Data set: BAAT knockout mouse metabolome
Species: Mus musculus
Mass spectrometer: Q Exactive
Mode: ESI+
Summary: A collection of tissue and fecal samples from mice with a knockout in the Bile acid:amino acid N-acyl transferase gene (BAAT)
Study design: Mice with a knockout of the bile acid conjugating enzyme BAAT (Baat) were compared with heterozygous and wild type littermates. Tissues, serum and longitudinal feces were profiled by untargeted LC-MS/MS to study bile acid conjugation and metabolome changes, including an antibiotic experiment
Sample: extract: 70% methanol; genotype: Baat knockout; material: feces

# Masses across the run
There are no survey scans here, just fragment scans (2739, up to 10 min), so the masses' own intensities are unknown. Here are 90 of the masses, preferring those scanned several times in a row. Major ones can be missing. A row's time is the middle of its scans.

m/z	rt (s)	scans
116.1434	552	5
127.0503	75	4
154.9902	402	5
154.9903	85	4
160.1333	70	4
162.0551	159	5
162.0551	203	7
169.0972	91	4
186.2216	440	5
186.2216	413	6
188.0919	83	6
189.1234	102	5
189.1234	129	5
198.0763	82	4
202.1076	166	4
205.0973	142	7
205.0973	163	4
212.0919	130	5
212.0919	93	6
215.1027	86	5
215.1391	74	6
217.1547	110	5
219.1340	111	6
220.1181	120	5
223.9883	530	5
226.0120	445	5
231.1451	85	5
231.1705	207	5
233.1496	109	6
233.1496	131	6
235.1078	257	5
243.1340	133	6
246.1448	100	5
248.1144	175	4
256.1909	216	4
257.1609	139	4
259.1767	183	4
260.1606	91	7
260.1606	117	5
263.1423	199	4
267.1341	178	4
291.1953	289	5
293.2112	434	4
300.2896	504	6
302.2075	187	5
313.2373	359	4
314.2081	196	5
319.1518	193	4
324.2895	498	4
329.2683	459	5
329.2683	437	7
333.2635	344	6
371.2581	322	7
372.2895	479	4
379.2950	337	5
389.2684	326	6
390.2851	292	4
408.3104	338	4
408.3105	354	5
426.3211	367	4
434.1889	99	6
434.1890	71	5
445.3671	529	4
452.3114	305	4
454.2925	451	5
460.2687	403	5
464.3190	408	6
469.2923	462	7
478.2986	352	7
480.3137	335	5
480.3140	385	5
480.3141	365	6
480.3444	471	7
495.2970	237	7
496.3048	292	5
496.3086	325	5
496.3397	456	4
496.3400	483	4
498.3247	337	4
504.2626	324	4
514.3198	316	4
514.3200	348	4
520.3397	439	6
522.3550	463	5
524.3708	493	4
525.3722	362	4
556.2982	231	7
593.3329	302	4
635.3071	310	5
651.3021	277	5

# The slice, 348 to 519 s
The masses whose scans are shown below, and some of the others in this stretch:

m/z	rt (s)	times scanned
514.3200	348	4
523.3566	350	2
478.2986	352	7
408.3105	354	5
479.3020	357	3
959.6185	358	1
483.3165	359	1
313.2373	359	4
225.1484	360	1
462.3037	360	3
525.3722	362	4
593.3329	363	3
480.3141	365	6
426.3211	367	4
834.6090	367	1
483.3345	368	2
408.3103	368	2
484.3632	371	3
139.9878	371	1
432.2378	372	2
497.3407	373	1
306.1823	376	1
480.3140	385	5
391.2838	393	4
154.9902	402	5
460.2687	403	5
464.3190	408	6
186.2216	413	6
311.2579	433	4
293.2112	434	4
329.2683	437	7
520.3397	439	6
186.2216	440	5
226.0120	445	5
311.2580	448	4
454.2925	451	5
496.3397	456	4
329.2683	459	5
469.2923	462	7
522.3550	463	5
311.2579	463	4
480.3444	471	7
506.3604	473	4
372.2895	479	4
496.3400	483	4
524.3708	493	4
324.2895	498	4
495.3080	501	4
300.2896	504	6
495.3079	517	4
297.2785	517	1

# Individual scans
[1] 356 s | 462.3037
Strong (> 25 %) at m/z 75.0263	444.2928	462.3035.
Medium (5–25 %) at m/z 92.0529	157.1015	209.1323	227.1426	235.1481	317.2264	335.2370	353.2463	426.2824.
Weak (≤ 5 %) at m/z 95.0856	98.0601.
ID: Best ion formula, uncertain: C27H44NO3S+.
Assigned peaks:
- 75.0263 = C3H7S+
- 92.0529 = C3H10NS+
- 95.0856 = C7H11+
- 98.0601 = C5H8NO+
- 157.1015 = C12H13+
- 209.1323 = C16H17+
- 227.1426 = C16H19O+
- 235.1481 = C18H19+
- 317.2264 = C24H29+
- 335.2370 = C24H31O+
- 353.2463 = C24H33O2+
- 426.2824 = C27H40NOS+
- 444.2928 = C27H42NO2S+
- 462.3035 = C27H44NO3S+ (precursor)

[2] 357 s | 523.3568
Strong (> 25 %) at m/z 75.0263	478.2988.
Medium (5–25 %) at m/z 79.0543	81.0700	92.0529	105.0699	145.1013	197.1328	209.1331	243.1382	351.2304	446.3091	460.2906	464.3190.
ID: Best ion formula, uncertain: C29H51N2O4S+. Another ion of the same compound would help confirm this.
Assigned peaks:
- 75.0263 = C3H7S+
- 79.0543 = C6H7+
- 81.0700 = C6H9+
- 92.0529 = C3H10NS+
- 105.0699 = C8H9+
- 145.1013 = C11H13+
- 197.1328 = C15H17+
- 209.1331 = C16H17+
- 243.1382 = C16H19O2+
- 351.2304 = C16H35N2O4S+
- 446.3091 = C27H44NO2S+
- 464.3190 = C27H46NO3S+
- 478.2988 = C27H44NO4S+

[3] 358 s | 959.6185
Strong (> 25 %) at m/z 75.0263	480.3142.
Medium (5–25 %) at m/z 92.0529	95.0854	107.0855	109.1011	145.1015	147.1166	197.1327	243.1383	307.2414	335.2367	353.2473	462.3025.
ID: Best ion formula, uncertain: C54H91N2O8S2+.
Assigned peaks:
- 75.0263 = C3H7S+
- 92.0529 = C3H10NS+
- 95.0854 = C7H11+
- 107.0855 = C8H11+
- 109.1011 = C8H13+
- 145.1015 = C11H13+
- 147.1166 = C11H15+
- 197.1327 = C15H17+
- 243.1383 = C16H19O2+
- 462.3025 = C27H44NO3S+
- 480.3142 = C27H46NO4S+

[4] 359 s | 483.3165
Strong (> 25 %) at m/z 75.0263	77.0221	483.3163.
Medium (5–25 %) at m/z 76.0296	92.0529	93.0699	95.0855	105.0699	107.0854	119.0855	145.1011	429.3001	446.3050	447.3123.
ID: Low-mass fragments fit 145.1011 C11H13+, 119.0855 C9H11+, 107.0854 C8H11+, 105.0699 C8H9+, 95.0855 C7H11+, 93.0699 C7H9+. No confident formula. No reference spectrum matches.

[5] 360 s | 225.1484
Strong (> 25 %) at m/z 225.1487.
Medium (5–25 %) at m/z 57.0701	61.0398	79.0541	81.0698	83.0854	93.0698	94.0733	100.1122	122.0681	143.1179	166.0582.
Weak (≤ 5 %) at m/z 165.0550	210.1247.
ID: C13H21O3+; most likely C13H20O3 as [M+H]+. No structure assigned.

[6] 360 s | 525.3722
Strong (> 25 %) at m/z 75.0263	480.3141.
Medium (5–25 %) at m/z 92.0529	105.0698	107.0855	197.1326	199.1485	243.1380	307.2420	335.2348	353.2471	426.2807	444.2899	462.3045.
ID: Losses from the precursor: C2H7N to 480.3141. Tentative formulas, best first: C29H53N2O4S+ 0.74. If C29H53N2O4S+: fragment formulas: 480.3141 C27H46NO4S+, 462.3045 C27H44NO3S+, 353.2471 C16H37N2O4S+, 307.2420 C15H35N2O2S+, 243.1380 C16H19O2+, 199.1485 C15H19+, 197.1326 C15H17+, 107.0855 C8H11+, 105.0698 C8H9+, 92.0529 C3H10NS+, 75.0263 C3H7S+. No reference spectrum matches.

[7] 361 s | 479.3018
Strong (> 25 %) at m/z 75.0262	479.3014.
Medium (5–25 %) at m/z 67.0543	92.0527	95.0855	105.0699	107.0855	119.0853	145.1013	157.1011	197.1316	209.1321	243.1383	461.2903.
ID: C27H44NO4S+; most likely C27H43NO4S as [M+H]+. No structure assigned. Likely class: Steroids and steroid derivatives. The selected precursor is its M+1 isotope peak.

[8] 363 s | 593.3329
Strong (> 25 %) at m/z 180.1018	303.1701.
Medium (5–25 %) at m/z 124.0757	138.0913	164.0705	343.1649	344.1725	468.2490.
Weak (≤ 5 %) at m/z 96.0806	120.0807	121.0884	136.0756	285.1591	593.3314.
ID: Likely Urobilinogen, CCC1=C(C)C(Cc2[nH]c(Cc3[nH]c(CC4NC(=O)C(C)=C4CC)c(C)c3CCC(=O)O)c(CCC(=O)O)c2C)NC1=O (C33H44N4O6, [M+H]+). Likely class: Tetrapyrroles and derivatives.
Assigned peaks:
- 120.0807 = C8H10N+
- 124.0757 = C7H10NO+
- 136.0756 = C8H10NO+
- 138.0913 = C8H12NO+
- 164.0705 = C9H10NO2+
- 180.1018 = C10H14NO2+
- 303.1701 = C17H23N2O3+
- 343.1649 = C19H23N2O4+
- 468.2490 = C26H34N3O5+
- 593.3314 = C33H45N4O6+ (precursor)
Structure candidates for C33H44N4O6 [M+H]+, most likely first:
- Urobilinogen, CCC1=C(C)C(Cc2[nH]c(Cc3[nH]c(CC4NC(=O)C(C)=C4CC)c(C)c3CCC(=O)O)c(CCC(=O)O)c2C)NC1=O: 0.71
- CCC1=C(C)C(Cc2[nH]c(Cc3[nH]c(CC4NC(=O)C(CC)=C4C)c(C)c3CCC(=O)O)c(CCC(=O)O)c2C)NC1=O: 0.06
- something else: 0.23

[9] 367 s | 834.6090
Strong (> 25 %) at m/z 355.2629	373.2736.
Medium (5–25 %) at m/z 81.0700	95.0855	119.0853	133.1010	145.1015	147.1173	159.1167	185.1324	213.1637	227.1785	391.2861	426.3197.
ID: [2M+NH4]+ of C24H40O5; best candidate, uncertain: cholic acid, CC(CCC(=O)O)C1CCC2C3C(O)CC4CC(O)CCC4(C)C3CC(O)C12C. Likely class: Steroids and steroid derivatives. Another ion of the same compound would help confirm this.
Assigned peaks:
- 81.0700 = C6H9+
- 95.0855 = C7H11+
- 119.0853 = C9H11+
- 133.1010 = C10H13+
- 145.1015 = C11H13+
- 147.1173 = C11H15+
- 159.1167 = C12H15+
- 185.1324 = C14H17+
- 213.1637 = C16H21+
- 227.1785 = C17H23+
- 355.2629 = C24H35O2+
- 373.2736 = C24H37O3+

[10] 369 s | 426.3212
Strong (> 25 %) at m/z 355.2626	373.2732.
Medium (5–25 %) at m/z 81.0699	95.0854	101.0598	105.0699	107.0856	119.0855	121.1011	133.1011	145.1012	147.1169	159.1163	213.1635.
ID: Elutes with scan 9, and together they fit one molecule, C24H40O5, as [2M+NH4]+ there and [M+NH4]+ here. cholic acid, C24H40O5, [M+NH4]+, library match (level 2). SMILES CC(CCC(=O)O)C1CCC2C3C(O)CC4CC(O)CCC4(C)C3CC(O)C12C A positional isomer or stereoisomer could give the same spectrum.
Assigned peaks:
- 81.0699 = C6H9+
- 95.0854 = C7H11+
- 101.0598 = C5H9O2+ (*C(C)CCC(=O)O)
- 105.0699 = C8H9+
- 107.0856 = C8H11+
- 119.0855 = C9H11+
- 121.1011 = C9H13+
- 133.1011 = C10H13+
- 145.1012 = C11H13+
- 147.1169 = C11H15+
- 159.1163 = C12H15+
- 213.1635 = C16H21+
- 355.2626 = C24H35O2+
- 373.2732 = C24H37O3+

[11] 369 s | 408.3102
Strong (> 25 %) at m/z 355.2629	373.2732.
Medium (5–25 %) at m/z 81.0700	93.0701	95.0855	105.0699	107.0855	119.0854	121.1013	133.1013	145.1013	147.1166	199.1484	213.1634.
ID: Tentatively 7alpha-hydroxy-3-oxo-5beta-cholan-24-oate, CC(CCC(=O)O)C1CCC2C3C(O)CC4CC(=O)CCC4(C)C3CCC12C or a related isomer (C24H38O4, [M+NH4]+). Likely class: Steroids and steroid derivatives.
Assigned peaks:
- 81.0700 = C6H9+
- 93.0701 = C7H9+
- 95.0855 = C7H11+
- 105.0699 = C8H9+
- 107.0855 = C8H11+
- 119.0854 = C9H11+
- 121.1013 = C9H13+
- 133.1013 = C10H13+
- 145.1013 = C11H13+
- 147.1166 = C11H15+
- 199.1484 = C15H19+
- 213.1634 = C16H21+
- 355.2629 = C24H35O2+
- 373.2732 = C24H37O3+

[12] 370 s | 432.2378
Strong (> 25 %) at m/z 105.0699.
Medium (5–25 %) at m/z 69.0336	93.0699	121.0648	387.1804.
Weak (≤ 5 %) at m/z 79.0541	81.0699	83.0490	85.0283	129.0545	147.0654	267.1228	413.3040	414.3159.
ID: Best ion formula, uncertain: C24H34NO6+.
Assigned peaks:
- 69.0336 = C4H5O+
- 93.0699 = C7H9+
- 105.0699 = C8H9+
- 121.0648 = C8H9O+
- 267.1228 = C14H19O5+
- 387.1804 = C22H27O6+

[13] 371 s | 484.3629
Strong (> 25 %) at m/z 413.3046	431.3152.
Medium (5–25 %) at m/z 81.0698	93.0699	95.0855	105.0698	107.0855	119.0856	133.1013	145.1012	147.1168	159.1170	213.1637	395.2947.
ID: C27H50NO6+; most likely C27H46O6 as [M+NH4]+. No structure assigned. Likely class: Steroids and steroid derivatives.
Assigned peaks:
- 81.0698 = C6H9+
- 93.0699 = C7H9+
- 95.0855 = C7H11+
- 105.0698 = C8H9+
- 107.0855 = C8H11+
- 119.0856 = C9H11+
- 133.1013 = C10H13+
- 145.1012 = C11H13+
- 147.1168 = C11H15+
- 159.1170 = C12H15+
- 213.1637 = C16H21+
- 395.2947 = C27H39O2+
- 413.3046 = C27H41O3+
- 431.3152 = C27H43O4+
Structure candidates for C27H46O6 [M+NH4]+, most likely first:
- CC(CCC(O)C(C)C(=O)O)C1CCC2C3C(O)CC4CC(O)CCC4(C)C3CC(O)C12C: 0.16
- CC(CCCC(CO)C(=O)O)C1CCC2C3C(O)CC4CC(O)CCC4(C)C3CC(O)C12C: 0.15
- CC(CC(O)CC(C)C1CCC2C3C(O)CC4CC(O)CCC4(C)C3CC(O)C12C)C(=O)O: 0.09
- CC(CCCC(C)C1CCC2C3C(O)C(O)C4CC(O)CCC4(C)C3CC(O)C12C)C(=O)O: 0.04
- CC(CCC(O)C(C)C1CCC2C3C(O)CC4CC(O)CCC4(C)C3CC(O)C12C)C(=O)O: 0.03
- something else: 0.53

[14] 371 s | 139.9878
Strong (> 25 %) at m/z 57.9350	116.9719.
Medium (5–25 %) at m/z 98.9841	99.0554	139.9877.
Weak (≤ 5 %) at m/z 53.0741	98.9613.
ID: Likely inorganic or metal-containing ion. A better scan would help confirm this.

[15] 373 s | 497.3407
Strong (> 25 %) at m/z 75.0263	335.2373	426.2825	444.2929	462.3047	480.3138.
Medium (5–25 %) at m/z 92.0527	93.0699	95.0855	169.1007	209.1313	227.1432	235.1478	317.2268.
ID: Likely CSCCNC(=O)CCC(C)C1CCC2C3C(=O)CC4CC(O)CCC4(C)C3CC(O)C12C (C27H45NO4S, [M+NH4]+). Likely class: Steroids and steroid derivatives.
Assigned peaks:
- 75.0263 = C3H7S+
- 92.0527 = C3H10NS+
- 93.0699 = C7H9+
- 95.0855 = C7H11+
- 169.1007 = C13H13+
- 209.1313 = C8H21N2O2S+
- 227.1432 = C16H19O+
- 317.2268 = C24H29+
- 335.2373 = C24H31O+
- 426.2825 = C27H40NOS+
- 444.2929 = C27H42NO2S+
- 462.3047 = C27H44NO3S+
- 480.3138 = C27H46NO4S+
Structure candidates for C27H45NO4S [M+NH4]+, most likely first:
- CSCCNC(=O)CCC(C)C1CCC2C3C(=O)CC4CC(O)CCC4(C)C3CC(O)C12C: 0.74
- something else: 0.26

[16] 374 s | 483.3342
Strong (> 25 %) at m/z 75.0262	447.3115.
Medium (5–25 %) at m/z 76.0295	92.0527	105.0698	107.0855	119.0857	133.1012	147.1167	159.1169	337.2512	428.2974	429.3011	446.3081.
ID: Best ion formula, uncertain: C27H48NO4S+. The selected precursor is its M+1 isotope peak.

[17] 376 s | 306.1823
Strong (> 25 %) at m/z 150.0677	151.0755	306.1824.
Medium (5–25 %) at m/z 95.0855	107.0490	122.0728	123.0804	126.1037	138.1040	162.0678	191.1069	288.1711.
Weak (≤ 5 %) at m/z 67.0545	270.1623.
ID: Low-mass fragments fit 151.0755 C9H11O2+, 123.0804 C8H11O+, 107.0490 C7H7O+, 95.0855 C7H11+. No confident formula. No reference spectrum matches.

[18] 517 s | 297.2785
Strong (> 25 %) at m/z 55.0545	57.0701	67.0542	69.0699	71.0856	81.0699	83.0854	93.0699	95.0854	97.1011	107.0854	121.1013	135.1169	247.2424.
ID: C19H37O2+ fits the precursor's mass; [M+H]+ of C19H36O2. Structure not assigned.
Assigned peaks:
- 55.0545 = C4H7+
- 57.0701 = C4H9+
- 67.0542 = C5H7+
- 69.0699 = C5H9+
- 71.0856 = C5H11+
- 81.0699 = C6H9+
- 83.0854 = C6H11+
- 93.0699 = C7H9+
- 95.0854 = C7H11+
- 97.1011 = C7H13+
- 107.0854 = C8H11+
- 121.1013 = C9H13+
- 135.1169 = C10H15+
- 247.2424 = C18H31+

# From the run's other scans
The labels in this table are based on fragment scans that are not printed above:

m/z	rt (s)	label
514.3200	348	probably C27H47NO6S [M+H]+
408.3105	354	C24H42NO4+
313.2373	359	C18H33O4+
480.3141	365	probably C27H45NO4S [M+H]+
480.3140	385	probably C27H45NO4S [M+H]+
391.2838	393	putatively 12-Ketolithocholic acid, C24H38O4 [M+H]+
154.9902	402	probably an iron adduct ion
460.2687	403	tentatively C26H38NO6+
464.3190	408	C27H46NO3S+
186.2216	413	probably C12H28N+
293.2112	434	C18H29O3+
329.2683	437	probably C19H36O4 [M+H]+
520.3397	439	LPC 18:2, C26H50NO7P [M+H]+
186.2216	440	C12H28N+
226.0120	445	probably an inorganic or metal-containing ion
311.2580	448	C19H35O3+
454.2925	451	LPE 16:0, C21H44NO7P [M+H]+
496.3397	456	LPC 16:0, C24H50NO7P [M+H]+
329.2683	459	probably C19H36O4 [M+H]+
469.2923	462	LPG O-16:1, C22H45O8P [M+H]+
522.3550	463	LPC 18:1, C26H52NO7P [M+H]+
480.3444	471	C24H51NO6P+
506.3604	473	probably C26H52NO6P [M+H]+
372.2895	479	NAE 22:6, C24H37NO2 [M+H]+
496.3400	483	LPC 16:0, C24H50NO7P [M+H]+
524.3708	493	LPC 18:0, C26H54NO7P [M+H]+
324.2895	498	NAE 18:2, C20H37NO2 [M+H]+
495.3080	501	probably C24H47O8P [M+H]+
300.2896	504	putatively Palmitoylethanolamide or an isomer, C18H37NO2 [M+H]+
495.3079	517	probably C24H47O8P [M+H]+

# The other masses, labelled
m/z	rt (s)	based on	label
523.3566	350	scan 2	tentatively C29H51N2O4S+
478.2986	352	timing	probably [M+H-2H2O]+ of the molecule that gives 514.3200 (C27H47NO6S)
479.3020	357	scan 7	perhaps an isotope peak of C27H44NO4S+
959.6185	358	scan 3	tentatively C54H91N2O8S2+
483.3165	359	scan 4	not assigned
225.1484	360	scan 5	probably C13H20O3 [M+H]+
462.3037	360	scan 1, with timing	probably [M+H-H2O]+ of the molecule that gives 480.3141 (C27H45NO4S)
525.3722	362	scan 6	not assigned
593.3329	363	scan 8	likely Urobilinogen, C33H44N4O6 [M+H]+
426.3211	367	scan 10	putatively cholic acid, C24H40O5 [M+NH4]+
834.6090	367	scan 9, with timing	probably [2M+NH4]+ of the molecule that gives 426.3211 (putatively cholic acid)
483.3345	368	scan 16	perhaps an isotope peak of C27H48NO4S+
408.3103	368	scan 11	tentatively 7alpha-hydroxy-3-oxo-5beta-cholan-24-oate or an isomer, C24H38O4 [M+NH4]+
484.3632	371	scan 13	probably C27H46O6 [M+NH4]+
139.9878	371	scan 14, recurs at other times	probably an inorganic or metal-containing ion (perhaps background, or a peak's tail)
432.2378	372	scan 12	tentatively C24H34NO6+
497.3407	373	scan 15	likely CSCCNC(=O)CCC(C)C1CCC2C3C(=O)CC4CC(O)CCC4(C)C3CC(O)C12C, C27H45NO4S [M+NH4]+
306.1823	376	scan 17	not assigned
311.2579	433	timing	probably [M+H-H2O]+ of the molecule that gives 329.2683 (C19H36O4)
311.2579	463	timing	probably [M+H-H2O]+ of the molecule that gives 329.2683 (C19H36O4)
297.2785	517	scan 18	probably C19H36O2 [M+H]+

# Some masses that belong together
- At 348 s, 2 masses probably come from one molecule, C27H47NO6S: 514.3200 [M+H]+ and 478.2986 [M+H-2H2O]+.
- At 365 s, 2 masses probably come from one molecule, C27H45NO4S: 480.3141 [M+H]+ and 462.3037 [M+H-H2O]+.
- At 367 s, 2 masses probably come from one molecule, putatively cholic acid (C24H40O5): 426.3211 [M+NH4]+ and 834.6090 [2M+NH4]+.
- At 437 s, 2 masses probably come from one molecule, C19H36O4: 329.2683 [M+H]+ and 311.2579 [M+H-H2O]+.
- At 459 s, 2 masses probably come from one molecule, C19H36O4: 329.2683 [M+H]+ and 311.2579 [M+H-H2O]+.